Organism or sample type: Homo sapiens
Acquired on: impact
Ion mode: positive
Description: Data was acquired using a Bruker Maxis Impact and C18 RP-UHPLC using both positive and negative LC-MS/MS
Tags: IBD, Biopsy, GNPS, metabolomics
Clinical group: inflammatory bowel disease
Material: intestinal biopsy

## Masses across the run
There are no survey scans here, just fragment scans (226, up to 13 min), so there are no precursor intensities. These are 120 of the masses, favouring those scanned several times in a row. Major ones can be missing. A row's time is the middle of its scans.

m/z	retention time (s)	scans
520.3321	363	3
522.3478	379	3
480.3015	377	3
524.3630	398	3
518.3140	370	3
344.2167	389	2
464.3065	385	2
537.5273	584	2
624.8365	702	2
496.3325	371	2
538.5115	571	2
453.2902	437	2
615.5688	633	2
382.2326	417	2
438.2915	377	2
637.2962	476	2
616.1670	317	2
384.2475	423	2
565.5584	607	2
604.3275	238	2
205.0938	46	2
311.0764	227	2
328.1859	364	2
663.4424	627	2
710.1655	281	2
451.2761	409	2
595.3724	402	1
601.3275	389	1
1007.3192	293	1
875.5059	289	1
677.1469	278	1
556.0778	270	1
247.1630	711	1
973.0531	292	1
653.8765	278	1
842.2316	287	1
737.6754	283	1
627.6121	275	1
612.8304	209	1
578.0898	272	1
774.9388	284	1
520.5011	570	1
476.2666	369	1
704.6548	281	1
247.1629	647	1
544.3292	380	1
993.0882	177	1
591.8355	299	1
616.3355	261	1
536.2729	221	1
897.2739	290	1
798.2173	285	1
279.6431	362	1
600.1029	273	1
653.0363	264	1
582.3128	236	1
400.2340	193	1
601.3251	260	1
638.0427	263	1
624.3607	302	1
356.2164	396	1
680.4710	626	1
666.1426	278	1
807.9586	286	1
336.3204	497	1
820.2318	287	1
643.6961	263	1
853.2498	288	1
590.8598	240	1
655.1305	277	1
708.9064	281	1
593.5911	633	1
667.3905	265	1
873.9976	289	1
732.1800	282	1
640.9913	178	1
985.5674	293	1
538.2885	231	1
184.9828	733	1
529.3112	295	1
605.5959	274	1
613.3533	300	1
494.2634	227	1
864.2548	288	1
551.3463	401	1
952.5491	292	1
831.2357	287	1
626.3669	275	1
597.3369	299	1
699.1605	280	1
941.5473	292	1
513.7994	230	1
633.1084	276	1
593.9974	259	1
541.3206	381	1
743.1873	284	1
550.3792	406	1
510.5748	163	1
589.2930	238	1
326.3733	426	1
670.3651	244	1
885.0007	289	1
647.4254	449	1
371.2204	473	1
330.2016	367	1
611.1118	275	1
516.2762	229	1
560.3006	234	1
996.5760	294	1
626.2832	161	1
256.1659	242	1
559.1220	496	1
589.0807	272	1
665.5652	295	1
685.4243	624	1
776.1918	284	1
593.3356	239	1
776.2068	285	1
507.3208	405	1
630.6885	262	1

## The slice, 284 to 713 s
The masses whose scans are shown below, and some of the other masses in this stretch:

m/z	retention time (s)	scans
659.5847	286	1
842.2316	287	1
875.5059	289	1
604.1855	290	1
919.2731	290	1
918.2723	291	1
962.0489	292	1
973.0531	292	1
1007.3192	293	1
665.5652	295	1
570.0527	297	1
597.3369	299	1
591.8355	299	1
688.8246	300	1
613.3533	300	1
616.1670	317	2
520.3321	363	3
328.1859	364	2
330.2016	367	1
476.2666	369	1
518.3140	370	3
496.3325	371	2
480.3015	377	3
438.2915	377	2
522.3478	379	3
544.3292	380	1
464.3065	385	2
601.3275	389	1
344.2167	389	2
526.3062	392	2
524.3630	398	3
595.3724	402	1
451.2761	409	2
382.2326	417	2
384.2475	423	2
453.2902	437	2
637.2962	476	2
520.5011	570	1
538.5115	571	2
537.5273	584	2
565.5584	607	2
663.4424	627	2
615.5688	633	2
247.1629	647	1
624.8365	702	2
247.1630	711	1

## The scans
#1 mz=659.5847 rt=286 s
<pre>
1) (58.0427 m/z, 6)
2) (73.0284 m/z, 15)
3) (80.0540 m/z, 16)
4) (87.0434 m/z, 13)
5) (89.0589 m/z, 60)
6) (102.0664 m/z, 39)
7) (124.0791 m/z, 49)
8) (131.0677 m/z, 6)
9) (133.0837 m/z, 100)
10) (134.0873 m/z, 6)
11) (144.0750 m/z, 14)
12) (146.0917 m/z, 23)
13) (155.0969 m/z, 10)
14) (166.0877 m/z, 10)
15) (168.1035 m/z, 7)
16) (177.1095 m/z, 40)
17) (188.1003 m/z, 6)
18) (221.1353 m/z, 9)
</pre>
By mass alone: 89.0589 C4H9O2+, 87.0434 C4H7O2+, 73.0284 C3H5O2+. No confident formula. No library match.

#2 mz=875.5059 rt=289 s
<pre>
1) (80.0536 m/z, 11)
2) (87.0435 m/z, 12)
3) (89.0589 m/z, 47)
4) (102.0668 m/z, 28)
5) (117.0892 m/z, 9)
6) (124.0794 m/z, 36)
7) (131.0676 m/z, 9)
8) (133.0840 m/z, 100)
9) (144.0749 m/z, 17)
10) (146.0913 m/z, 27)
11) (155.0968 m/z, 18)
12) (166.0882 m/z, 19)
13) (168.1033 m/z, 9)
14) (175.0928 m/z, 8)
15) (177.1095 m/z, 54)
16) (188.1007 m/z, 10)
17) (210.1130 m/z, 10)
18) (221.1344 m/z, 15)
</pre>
By mass alone: 144.0749 C5H10N3O2+, 89.0589 C4H9O2+, 87.0435 C4H7O2+. No confident formula. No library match.

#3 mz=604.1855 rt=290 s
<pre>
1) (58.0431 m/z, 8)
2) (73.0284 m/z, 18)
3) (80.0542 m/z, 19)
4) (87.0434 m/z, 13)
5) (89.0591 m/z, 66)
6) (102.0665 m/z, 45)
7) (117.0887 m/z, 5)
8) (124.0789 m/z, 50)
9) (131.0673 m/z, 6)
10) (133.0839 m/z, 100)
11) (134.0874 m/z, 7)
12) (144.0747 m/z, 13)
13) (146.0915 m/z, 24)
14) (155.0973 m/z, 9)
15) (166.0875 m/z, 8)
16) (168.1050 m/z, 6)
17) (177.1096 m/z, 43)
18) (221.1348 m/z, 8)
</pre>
By mass alone: 144.0747 C5H10N3O2+, 89.0591 C4H9O2+, 87.0434 C4H7O2+, 73.0284 C3H5O2+. No confident formula. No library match.

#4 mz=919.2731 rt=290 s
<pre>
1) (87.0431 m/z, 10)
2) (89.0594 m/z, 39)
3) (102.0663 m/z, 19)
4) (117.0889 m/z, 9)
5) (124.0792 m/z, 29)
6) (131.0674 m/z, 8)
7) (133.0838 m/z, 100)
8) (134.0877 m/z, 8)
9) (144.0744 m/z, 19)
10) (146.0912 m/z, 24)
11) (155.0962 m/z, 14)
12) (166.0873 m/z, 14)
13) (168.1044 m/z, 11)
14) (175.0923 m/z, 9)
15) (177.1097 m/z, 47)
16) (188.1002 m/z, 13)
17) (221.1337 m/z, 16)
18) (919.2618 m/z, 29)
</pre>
By mass alone: 89.0594 C4H9O2+, 87.0431 C4H7O2+. No confident formula. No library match.

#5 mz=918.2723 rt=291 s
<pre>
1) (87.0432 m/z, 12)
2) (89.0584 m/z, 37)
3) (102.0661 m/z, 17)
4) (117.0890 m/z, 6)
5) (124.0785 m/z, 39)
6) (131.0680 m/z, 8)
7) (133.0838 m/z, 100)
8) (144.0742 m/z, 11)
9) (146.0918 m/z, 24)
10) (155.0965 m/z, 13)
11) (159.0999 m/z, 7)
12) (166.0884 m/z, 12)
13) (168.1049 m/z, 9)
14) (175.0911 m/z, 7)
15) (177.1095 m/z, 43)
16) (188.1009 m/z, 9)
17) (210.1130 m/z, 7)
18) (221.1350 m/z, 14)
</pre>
By mass alone: 89.0584 C4H9O2+, 87.0432 C4H7O2+. No confident formula. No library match.

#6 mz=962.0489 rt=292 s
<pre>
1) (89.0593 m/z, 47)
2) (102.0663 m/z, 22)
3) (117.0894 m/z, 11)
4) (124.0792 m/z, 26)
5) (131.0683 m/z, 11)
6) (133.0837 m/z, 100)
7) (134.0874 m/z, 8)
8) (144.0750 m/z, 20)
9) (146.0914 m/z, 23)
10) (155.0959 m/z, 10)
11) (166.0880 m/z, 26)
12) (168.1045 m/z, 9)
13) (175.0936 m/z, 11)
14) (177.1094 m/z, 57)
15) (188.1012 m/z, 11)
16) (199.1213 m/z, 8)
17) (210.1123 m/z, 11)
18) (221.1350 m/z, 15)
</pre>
By mass alone: 89.0593 C4H9O2+. No confident formula. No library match.

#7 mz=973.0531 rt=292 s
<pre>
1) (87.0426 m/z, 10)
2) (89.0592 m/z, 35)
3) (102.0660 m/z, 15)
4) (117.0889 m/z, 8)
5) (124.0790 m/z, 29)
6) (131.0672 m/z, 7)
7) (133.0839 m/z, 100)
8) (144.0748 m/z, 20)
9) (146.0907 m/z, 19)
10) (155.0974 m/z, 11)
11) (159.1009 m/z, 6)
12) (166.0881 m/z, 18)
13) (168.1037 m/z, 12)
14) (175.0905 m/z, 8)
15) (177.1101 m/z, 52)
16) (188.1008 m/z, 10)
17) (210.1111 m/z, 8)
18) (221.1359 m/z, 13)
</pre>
By mass alone: 144.0748 C5H10N3O2+, 89.0592 C4H9O2+, 87.0426 C4H7O2+. No confident formula. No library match.

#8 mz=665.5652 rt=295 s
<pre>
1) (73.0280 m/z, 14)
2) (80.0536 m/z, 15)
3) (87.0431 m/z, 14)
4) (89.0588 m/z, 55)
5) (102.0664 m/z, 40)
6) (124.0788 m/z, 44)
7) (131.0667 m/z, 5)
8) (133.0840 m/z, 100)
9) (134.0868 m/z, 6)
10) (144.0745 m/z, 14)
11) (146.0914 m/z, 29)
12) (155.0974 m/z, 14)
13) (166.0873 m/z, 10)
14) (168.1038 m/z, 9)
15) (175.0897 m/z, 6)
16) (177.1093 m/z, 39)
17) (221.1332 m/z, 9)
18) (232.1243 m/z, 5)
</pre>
By mass alone: 89.0588 C4H9O2+, 87.0431 C4H7O2+, 73.0280 C3H5O2+. No confident formula. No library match.

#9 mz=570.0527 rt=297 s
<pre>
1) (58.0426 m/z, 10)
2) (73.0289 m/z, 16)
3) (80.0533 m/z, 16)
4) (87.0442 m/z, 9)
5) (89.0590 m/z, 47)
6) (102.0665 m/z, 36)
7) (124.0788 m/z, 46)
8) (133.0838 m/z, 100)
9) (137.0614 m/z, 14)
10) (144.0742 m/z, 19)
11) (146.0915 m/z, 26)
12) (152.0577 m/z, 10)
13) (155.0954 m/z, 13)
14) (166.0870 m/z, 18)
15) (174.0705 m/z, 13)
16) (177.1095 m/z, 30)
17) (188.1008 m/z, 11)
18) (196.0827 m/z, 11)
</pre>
By mass alone: 89.0590 C4H9O2+, 87.0442 C4H7O2+, 73.0289 C3H5O2+. No confident formula. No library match.

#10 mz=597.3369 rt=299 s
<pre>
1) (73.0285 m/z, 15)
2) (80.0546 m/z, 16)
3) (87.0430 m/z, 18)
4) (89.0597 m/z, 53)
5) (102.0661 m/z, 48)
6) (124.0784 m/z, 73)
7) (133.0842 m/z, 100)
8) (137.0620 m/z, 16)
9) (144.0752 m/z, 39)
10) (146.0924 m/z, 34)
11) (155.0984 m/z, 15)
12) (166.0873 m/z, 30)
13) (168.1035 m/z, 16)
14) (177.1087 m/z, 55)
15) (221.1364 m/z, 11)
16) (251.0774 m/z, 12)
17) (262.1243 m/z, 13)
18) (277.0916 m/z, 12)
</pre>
By mass alone: 89.0597 C4H9O2+, 87.0430 C4H7O2+, 73.0285 C3H5O2+. No confident formula. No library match.

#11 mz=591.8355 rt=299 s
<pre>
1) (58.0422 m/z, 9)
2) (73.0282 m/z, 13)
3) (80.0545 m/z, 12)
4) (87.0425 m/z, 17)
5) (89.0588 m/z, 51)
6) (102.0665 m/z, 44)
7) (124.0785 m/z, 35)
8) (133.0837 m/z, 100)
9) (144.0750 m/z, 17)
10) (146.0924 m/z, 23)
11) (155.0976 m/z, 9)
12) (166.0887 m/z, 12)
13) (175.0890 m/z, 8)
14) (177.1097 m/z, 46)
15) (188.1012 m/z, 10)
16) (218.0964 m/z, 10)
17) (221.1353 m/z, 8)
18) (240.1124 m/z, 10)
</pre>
By mass alone: 89.0588 C4H9O2+, 87.0425 C4H7O2+, 73.0282 C3H5O2+. No confident formula. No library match.

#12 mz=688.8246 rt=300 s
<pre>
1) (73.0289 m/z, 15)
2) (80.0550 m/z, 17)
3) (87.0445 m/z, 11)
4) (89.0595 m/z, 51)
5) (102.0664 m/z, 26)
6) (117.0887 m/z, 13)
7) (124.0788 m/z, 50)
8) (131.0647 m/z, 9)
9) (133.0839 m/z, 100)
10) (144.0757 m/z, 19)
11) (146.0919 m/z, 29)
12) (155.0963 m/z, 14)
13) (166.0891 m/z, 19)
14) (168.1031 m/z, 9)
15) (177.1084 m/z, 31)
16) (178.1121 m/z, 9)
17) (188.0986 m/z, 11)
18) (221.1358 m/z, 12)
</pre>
By mass alone: 89.0595 C4H9O2+, 87.0445 C4H7O2+, 73.0289 C3H5O2+. No confident formula. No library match.

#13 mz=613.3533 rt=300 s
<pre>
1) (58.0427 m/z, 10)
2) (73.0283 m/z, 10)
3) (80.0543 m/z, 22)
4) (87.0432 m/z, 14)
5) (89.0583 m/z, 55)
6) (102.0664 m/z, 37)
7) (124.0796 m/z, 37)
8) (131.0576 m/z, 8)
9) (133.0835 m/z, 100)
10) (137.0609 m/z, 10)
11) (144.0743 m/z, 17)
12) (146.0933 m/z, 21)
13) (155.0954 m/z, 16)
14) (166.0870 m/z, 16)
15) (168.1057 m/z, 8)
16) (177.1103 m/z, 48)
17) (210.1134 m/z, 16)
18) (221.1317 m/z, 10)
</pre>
By mass alone: 89.0583 C4H9O2+, 87.0432 C4H7O2+, 73.0283 C3H5O2+. No confident formula. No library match.

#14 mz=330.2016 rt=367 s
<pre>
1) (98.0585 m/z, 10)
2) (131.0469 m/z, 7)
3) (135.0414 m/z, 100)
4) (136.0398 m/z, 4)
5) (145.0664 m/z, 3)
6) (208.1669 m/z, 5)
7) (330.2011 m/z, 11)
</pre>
Best ion formula, uncertain: C20H28NO3+. A better scan would help confirm this. Some main peaks are unassigned, so the spectrum may be mixed.

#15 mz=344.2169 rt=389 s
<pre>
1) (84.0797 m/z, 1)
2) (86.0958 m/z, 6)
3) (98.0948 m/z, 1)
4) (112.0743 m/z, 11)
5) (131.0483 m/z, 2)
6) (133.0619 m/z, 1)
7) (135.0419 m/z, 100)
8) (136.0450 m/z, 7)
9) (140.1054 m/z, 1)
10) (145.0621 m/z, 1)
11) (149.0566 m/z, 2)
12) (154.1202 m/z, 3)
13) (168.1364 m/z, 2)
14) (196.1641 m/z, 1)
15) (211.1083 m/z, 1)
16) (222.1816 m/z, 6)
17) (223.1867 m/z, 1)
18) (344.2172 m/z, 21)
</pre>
Likely Piperolein B, O=C(CCCCCCC=Cc1ccc2c(c1)OCO2)N1CCCCC1 (C21H29NO3, [M+H]+). Confidence 0.82. Likely class: Benzodioxoles.
Fragment ions:
  m/z 86.0958 C5H12N+ (piece *N1CCCCC1)
  m/z 112.0743 C6H10NO+ (piece *C(=O)N1CCCCC1)
  m/z 135.0419 C8H7O2+
Ranked candidates for C21H29NO3 [M+H]+:
  Piperolein B, O=C(CCCCCCC=Cc1ccc2c(c1)OCO2)N1CCCCC1, p=0.82
  something else, p=0.18

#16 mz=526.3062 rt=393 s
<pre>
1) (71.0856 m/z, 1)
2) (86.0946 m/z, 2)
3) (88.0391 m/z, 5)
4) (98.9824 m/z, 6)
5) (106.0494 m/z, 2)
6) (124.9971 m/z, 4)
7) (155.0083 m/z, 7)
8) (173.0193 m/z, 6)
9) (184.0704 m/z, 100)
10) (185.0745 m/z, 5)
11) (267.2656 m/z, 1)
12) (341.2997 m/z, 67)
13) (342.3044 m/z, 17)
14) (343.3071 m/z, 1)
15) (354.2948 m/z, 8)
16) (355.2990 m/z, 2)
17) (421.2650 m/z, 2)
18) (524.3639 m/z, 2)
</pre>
Best ion formula, uncertain: C24H49NO9P+. A better scan would help confirm this.

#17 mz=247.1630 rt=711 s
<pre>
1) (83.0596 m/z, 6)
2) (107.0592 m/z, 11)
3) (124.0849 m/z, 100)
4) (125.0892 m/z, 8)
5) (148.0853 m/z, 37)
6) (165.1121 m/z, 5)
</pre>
Best ion formula, uncertain: C12H19N6+. Confidence 0.74.
Fragment ions:
  m/z 83.0596 C4H7N2+ (loss of C8H12N4)
  m/z 107.0592 C6H7N2+ (loss of C6H12N4)
  m/z 148.0853 C8H10N3+ (loss of C4H9N3)
  m/z 165.1121 C8H13N4+ (loss of C4H6N2)

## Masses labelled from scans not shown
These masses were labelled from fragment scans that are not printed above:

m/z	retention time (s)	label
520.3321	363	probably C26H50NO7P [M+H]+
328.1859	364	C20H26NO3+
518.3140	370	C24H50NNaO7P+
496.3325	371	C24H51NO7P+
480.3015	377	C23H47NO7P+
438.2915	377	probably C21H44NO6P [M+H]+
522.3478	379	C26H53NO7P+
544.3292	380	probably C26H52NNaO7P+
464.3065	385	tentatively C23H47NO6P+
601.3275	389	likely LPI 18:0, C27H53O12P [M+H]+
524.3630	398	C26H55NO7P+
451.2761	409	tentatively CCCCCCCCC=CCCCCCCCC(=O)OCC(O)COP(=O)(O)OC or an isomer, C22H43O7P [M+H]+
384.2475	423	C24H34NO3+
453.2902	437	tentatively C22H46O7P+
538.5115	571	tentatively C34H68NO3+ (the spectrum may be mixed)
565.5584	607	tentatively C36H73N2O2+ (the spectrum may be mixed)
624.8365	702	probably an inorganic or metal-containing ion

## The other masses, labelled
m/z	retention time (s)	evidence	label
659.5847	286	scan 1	unknown
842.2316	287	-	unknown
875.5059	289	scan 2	unknown
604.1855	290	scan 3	unknown
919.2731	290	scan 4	unknown
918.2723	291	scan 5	unknown
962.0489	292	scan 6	unknown
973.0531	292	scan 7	unknown
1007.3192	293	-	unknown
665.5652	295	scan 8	unknown
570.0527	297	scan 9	unknown
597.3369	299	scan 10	unknown
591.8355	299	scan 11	unknown
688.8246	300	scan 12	unknown
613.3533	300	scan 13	unknown
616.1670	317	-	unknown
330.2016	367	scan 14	tentatively C20H28NO3+ (the spectrum may be mixed)
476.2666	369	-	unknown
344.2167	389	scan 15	likely Piperolein B, C21H29NO3 [M+H]+
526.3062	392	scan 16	tentatively C24H49NO9P+
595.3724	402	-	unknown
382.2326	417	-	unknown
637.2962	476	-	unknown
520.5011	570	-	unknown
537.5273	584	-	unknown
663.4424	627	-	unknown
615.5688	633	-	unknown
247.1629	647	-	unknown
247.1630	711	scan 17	tentatively C12H19N6+